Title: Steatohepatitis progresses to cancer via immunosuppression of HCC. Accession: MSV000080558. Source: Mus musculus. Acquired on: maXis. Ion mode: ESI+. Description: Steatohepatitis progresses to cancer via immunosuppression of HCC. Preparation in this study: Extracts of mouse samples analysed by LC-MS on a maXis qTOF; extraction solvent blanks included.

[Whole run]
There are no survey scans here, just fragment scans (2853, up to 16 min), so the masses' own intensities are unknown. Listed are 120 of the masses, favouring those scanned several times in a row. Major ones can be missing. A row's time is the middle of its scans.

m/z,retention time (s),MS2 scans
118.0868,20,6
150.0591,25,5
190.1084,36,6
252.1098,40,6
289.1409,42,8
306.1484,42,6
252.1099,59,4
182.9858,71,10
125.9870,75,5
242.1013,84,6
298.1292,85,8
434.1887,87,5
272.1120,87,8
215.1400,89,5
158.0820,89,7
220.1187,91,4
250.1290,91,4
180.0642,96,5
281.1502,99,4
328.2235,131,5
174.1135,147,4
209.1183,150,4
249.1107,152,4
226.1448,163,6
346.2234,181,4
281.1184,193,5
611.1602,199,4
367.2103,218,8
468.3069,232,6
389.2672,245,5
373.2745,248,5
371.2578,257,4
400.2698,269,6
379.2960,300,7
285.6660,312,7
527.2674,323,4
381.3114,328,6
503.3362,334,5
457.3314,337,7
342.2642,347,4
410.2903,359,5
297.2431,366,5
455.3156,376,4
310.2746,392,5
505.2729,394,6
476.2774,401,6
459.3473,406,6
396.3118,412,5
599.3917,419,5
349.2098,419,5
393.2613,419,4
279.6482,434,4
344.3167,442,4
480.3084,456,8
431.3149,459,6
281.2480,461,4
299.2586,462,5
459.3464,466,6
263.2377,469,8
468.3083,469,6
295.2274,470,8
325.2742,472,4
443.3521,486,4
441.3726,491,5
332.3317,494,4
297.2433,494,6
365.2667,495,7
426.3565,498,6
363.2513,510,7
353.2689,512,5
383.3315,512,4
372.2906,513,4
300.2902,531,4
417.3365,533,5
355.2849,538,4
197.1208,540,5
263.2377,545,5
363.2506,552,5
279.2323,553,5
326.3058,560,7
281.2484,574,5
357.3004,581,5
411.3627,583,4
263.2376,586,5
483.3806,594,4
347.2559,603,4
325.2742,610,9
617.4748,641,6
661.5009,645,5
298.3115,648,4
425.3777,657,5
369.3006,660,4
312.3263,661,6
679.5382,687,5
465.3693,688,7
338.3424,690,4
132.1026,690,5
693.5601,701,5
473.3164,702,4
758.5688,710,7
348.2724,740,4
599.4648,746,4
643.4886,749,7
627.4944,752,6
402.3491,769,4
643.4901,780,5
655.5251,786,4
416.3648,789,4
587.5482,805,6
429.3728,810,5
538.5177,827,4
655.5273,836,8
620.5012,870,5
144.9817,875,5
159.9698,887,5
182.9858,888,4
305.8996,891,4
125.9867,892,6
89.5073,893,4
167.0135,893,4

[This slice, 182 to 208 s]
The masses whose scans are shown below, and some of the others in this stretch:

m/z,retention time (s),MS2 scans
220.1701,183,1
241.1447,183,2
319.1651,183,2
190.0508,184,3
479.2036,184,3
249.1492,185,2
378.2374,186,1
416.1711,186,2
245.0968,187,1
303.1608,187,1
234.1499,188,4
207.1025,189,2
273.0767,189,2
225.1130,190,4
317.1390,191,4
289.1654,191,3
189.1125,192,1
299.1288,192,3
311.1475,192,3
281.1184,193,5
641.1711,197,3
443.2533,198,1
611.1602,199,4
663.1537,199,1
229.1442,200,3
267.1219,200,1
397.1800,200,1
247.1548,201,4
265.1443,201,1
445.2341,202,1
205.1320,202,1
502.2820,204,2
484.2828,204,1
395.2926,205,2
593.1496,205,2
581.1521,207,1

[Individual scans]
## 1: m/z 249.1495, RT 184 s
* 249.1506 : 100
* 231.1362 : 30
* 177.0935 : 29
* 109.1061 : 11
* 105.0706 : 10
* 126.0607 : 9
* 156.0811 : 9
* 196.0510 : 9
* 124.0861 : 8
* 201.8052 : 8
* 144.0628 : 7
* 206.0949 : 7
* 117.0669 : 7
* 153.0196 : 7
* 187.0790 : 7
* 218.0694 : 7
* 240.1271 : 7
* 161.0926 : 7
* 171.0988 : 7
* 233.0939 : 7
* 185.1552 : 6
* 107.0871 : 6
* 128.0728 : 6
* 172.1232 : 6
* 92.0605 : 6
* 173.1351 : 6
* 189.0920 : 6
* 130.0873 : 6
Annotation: Best ion formula, uncertain: C15H21O3+.

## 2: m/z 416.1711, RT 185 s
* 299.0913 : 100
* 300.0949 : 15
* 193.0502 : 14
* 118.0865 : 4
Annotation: Ion formula C22H26NO7+; adduct and structure open. (p = 0.90).
Peak formulas, by exact mass:
- m/z 118.0865 C5H12NO2+
- m/z 193.0502 C10H9O4+
- m/z 299.0913 C17H15O5+

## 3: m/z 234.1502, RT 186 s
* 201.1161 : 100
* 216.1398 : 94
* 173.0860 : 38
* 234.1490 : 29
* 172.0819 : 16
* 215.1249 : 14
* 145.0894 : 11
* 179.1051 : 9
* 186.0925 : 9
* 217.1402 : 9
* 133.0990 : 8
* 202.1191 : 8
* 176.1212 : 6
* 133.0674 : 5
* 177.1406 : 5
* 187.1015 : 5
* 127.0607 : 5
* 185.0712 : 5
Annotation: Ion formula C14H20NO2+; adduct and structure open. This scan alone may not settle the call. (p = 0.98).
Peak formulas, by exact mass:
- m/z 145.0894 C10H11N+•
- m/z 186.0925 C12H12NO+
- m/z 201.1161 C13H15NO+•
- m/z 216.1398 C14H18NO+ loss of H2O
- m/z 234.1490 C14H20NO2+ precursor

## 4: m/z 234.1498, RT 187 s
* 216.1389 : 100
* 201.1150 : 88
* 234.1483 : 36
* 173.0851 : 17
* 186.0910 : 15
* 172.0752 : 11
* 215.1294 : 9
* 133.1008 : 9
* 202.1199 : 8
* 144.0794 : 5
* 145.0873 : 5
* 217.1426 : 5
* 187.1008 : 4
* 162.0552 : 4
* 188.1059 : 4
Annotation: Ion formula C14H20NO2+; adduct and structure open. (p = 1.00).
Peak formulas, by exact mass:
- m/z 133.1008 C10H13+
- m/z 162.0552 C9H8NO2+ loss of C5H12
- m/z 172.0752 C11H10NO+
- m/z 186.0910 C12H12NO+
- m/z 201.1150 C13H15NO+•
- m/z 216.1389 C14H18NO+ loss of H2O
- m/z 234.1483 C14H20NO2+ precursor

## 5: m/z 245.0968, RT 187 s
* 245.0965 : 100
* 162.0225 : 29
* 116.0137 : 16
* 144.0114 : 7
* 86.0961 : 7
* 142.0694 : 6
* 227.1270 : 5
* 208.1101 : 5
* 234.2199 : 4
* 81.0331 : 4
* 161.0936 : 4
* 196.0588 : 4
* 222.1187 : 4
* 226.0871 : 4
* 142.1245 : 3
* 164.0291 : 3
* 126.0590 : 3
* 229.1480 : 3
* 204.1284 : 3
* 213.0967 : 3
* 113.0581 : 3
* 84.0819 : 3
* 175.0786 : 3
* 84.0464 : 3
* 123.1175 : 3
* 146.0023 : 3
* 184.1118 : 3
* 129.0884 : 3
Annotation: Low-mass fragments fit 123.1175 C9H15+, 86.0961 C5H12N+, 84.0819 C5H10N+.

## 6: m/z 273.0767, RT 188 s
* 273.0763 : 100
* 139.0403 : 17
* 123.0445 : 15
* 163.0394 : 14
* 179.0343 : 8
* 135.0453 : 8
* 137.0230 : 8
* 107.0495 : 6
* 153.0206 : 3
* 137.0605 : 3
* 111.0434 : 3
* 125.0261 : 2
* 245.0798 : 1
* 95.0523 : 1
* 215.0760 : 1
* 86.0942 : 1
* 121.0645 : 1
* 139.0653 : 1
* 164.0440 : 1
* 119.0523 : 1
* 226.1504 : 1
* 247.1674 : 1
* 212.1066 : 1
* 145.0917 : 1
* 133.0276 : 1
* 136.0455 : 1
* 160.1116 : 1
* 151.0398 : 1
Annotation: Likely formula C15H12O5 ([M+H]+, ion C15H13O5+). (p = 0.96).
Candidates for C15H12O5 [M+H]+, with the chance of each:
- BIDD:ER0071, O=C1c2c(O)cc(O)cc2OCC1c1ccc(O)cc1: 0.09
- 6-Hydroxydihydrodaidzein, O=C1c2cc(O)c(O)cc2OCC1c1ccc(O)cc1: 0.06
- 3',4',7-trihydroxyisoflavanone, O=C1c2ccc(O)cc2OCC1c1ccc(O)c(O)c1: 0.06
- 5,7-dihydroxy-3-(4-hydroxyphenyl)-3,4-dihydrochromen-2-one, O=C1Oc2cc(O)cc(O)c2CC1c1ccc(O)cc1: 0.05
- 6,7-dihydroxy-3-(4-hydroxyphenyl)-3,4-dihydrochromen-2-one, O=C1Oc2cc(O)c(O)cc2CC1c1ccc(O)cc1: 0.03
- something else: 0.71
Peak formulas, by exact mass:
- m/z 107.0495 C7H7O+
- m/z 111.0434 C6H7O2+
- m/z 121.0645 C8H9O+
- m/z 123.0445 C7H7O2+
- m/z 135.0453 C8H7O2+
- m/z 137.0230 C7H5O3+
- m/z 137.0605 C8H9O2+
- m/z 151.0398 C8H7O3+
- m/z 163.0394 C9H7O3+
- m/z 179.0343 C9H7O4+ loss of C6H6O
- m/z 273.0763 C15H13O5+ precursor

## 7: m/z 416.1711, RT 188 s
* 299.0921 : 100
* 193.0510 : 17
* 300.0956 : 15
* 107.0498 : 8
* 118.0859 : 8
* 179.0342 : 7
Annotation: Ion formula C22H26NO7+; adduct and structure open. (p = 0.90).
Peak formulas, by exact mass:
- m/z 107.0498 C7H7O+
- m/z 118.0859 C5H12NO2+
- m/z 179.0342 C9H7O4+
- m/z 193.0510 C10H9O4+
- m/z 299.0921 C17H15O5+

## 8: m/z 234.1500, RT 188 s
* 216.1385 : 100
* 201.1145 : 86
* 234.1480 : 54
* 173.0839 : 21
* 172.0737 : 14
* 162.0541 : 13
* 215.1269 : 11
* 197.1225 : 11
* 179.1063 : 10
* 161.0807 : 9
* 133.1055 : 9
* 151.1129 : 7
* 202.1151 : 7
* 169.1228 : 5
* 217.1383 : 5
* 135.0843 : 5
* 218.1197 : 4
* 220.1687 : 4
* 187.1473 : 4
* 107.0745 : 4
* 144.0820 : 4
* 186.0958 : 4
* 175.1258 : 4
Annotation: Ion formula C14H20NO2+; adduct and structure open. (p = 0.97). Likely class: Indoles and derivatives. This scan alone may not settle the call.
Peak formulas, by exact mass:
- m/z 144.0820 C10H10N+ loss of C4H10O2
- m/z 151.1129 C10H15O+ loss of C4H5NO
- m/z 169.1228 C10H17O2+ loss of C4H3N
- m/z 173.0839 C11H11NO+•
- m/z 179.1063 C11H15O2+ loss of C3H5N
- m/z 201.1145 C13H15NO+•
- m/z 216.1385 C14H18NO+ loss of H2O
- m/z 234.1480 C14H20NO2+ precursor

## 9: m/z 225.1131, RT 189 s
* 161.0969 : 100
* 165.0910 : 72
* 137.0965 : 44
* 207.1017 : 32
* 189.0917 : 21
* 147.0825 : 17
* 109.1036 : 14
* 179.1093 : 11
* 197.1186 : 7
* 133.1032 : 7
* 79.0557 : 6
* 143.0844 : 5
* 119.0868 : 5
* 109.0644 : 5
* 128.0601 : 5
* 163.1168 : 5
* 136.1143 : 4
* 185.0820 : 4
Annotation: Ion formula C12H17O4+; adduct and structure open. (p = 1.00).
Peak formulas, by exact mass:
- m/z 109.0644 C7H9O+
- m/z 137.0965 C9H13O+ loss of C3H4O3
- m/z 161.0969 C11H13O+ loss of CH2O2 + H2O
- m/z 165.0910 C10H13O2+ loss of C2H4O2
- m/z 185.0820 C9H13O4+ loss of C3H4
- m/z 189.0917 C12H13O2+ loss of 2 H2O
- m/z 197.1186 C11H17O3+ loss of CO
- m/z 207.1017 C12H15O3+ loss of H2O

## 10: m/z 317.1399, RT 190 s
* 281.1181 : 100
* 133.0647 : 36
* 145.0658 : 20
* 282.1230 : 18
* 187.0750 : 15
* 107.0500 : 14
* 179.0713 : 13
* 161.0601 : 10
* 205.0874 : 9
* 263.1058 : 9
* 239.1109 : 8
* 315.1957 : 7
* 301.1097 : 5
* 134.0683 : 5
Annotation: Likely formula C18H20O5 ([M+H]+, ion C18H21O5+). (p = 0.97).
Peak formulas, by exact mass:
- m/z 107.0500 C7H7O+
- m/z 133.0647 C9H9O+
- m/z 145.0658 C10H9O+
- m/z 161.0601 C10H9O2+
- m/z 179.0713 C10H11O3+
- m/z 187.0750 C12H11O2+
- m/z 205.0874 C12H13O3+
- m/z 263.1058 C18H15O2+ loss of 3 H2O
- m/z 281.1181 C18H17O3+ loss of 2 H2O

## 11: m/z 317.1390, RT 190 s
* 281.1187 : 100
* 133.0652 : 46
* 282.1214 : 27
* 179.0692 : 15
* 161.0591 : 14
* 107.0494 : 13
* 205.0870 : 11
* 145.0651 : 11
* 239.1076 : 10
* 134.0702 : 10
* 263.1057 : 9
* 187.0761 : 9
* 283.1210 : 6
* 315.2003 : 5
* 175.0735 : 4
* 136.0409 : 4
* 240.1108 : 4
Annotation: Likely formula C18H20O5 ([M+H]+, ion C18H21O5+). (p = 0.97).
Peak formulas, by exact mass:
- m/z 107.0494 C7H7O+
- m/z 133.0652 C9H9O+
- m/z 145.0651 C10H9O+
- m/z 161.0591 C10H9O2+
- m/z 187.0761 C12H11O2+
- m/z 205.0870 C12H13O3+
- m/z 239.1076 C16H15O2+ loss of C2H6O3
- m/z 263.1057 C18H15O2+ loss of 3 H2O
- m/z 281.1187 C18H17O3+ loss of 2 H2O

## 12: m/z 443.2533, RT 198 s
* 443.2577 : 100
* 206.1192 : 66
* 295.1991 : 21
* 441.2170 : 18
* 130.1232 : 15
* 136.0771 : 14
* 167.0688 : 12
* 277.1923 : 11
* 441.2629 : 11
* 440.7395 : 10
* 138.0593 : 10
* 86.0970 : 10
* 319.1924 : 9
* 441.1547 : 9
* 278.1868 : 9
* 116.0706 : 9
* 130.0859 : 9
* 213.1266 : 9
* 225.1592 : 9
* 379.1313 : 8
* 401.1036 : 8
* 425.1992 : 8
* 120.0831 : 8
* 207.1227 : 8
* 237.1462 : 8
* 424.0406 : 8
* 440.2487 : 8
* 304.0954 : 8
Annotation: Low-mass fragments fit 130.1232 C7H16NO+, 116.0706 C5H10NO2+, 86.0970 C5H12N+.

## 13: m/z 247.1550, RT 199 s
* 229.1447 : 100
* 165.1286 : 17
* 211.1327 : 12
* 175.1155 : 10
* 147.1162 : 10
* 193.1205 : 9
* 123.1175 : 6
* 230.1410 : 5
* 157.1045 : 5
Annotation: Likely formula C12H22O5 ([M+H]+, ion C12H23O5+). (p = 0.95).
Peak formulas, by exact mass:
- m/z 123.1175 C9H15+
- m/z 147.1162 C11H15+
- m/z 165.1286 C11H17O+
- m/z 211.1327 C12H19O3+ loss of 2 H2O
- m/z 229.1447 C12H21O4+ loss of H2O

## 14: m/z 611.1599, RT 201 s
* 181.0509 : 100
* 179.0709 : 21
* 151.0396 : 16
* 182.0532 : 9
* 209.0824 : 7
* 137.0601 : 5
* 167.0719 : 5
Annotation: Best ion formula, uncertain: C27H31O16+. (p = 0.73).
Peak formulas, by exact mass:
- m/z 137.0601 C8H9O2+
- m/z 151.0396 C8H7O3+
- m/z 179.0709 C10H11O3+
- m/z 181.0509 C9H9O4+
- m/z 209.0824 C11H13O4+

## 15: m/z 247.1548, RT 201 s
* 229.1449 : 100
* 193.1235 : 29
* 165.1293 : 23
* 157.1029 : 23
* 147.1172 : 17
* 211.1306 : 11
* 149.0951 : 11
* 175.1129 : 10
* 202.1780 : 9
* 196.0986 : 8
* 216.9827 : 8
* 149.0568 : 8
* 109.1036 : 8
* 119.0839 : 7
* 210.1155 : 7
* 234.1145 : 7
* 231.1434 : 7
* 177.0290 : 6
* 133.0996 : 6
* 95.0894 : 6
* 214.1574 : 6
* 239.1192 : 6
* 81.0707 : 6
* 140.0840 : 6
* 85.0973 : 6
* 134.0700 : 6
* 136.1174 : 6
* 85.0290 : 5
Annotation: Best ion formula, uncertain: C12H23O5+. (p = 0.85).
Candidates for C12H22O5 [M+H]+, with the chance of each:
- 6-hydroxydodecanedioic acid, O=C(O)CCCCCC(O)CCCCC(=O)O: 0.04
- 5-hydroxydodecanedioic acid, O=C(O)CCCCCCC(O)CCCC(=O)O: 0.04
- 1,2,3-trihydroxydodecane-4,5-dione, CCCCCCCC(=O)C(=O)C(O)C(O)CO: 0.03
- something else: 0.89
Peak formulas, by exact mass:
- m/z 81.0707 C6H9+
- m/z 85.0290 C4H5O2+
- m/z 147.1172 C11H15+
- m/z 175.1129 C12H15O+
- m/z 193.1235 C12H17O2+ loss of 3 H2O
- m/z 229.1449 C12H21O4+ loss of H2O

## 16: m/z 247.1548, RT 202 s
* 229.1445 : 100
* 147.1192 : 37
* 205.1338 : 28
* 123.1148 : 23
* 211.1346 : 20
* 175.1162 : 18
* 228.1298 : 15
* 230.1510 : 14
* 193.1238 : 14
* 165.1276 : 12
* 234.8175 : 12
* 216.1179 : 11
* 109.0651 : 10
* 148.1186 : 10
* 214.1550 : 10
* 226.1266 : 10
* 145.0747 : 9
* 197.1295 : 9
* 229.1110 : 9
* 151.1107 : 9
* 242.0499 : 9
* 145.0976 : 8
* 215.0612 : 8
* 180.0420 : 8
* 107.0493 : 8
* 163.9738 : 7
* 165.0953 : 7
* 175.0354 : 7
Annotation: Best ion formula, uncertain: C12H23O5+.

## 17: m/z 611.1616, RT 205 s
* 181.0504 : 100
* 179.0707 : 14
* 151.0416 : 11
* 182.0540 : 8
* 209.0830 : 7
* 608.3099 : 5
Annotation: Best ion formula, uncertain: C27H31O16+. This scan alone may not settle the call. (p = 0.85).
Peak formulas, by exact mass:
- m/z 179.0707 C10H11O3+
- m/z 181.0504 C9H9O4+

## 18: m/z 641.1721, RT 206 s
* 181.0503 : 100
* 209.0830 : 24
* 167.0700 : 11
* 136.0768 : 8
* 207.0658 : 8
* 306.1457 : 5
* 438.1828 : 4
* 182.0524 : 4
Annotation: Best ion formula, uncertain: C28H33O17+. (p = 0.67).
Peak formulas, by exact mass:
- m/z 167.0700 C9H11O3+
- m/z 181.0503 C9H9O4+
- m/z 207.0658 C11H11O4+

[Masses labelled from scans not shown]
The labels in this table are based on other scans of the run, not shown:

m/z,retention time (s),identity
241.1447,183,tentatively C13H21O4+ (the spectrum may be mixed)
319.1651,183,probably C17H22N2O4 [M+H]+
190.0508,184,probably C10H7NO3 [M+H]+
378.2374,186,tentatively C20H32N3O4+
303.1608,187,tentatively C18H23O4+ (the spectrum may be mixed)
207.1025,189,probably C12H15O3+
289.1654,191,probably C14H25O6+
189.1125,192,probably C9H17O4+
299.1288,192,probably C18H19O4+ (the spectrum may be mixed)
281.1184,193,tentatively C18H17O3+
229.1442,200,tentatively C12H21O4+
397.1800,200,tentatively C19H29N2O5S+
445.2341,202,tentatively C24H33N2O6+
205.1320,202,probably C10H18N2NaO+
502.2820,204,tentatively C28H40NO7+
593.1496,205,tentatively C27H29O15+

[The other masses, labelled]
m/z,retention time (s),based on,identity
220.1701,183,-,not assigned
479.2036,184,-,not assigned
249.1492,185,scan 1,tentatively C15H21O3+
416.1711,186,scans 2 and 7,C22H26NO7+
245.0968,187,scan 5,not assigned
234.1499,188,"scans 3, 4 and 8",probably C14H20NO2+
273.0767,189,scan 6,probably C15H12O5 [M+H]+
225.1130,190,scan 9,C12H17O4+
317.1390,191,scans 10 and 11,probably C18H20O5 [M+H]+
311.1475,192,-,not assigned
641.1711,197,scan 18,tentatively C28H33O17+
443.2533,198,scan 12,not assigned
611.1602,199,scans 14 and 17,tentatively C27H31O16+
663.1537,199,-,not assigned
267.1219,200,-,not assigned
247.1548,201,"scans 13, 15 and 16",probably C12H22O5 [M+H]+
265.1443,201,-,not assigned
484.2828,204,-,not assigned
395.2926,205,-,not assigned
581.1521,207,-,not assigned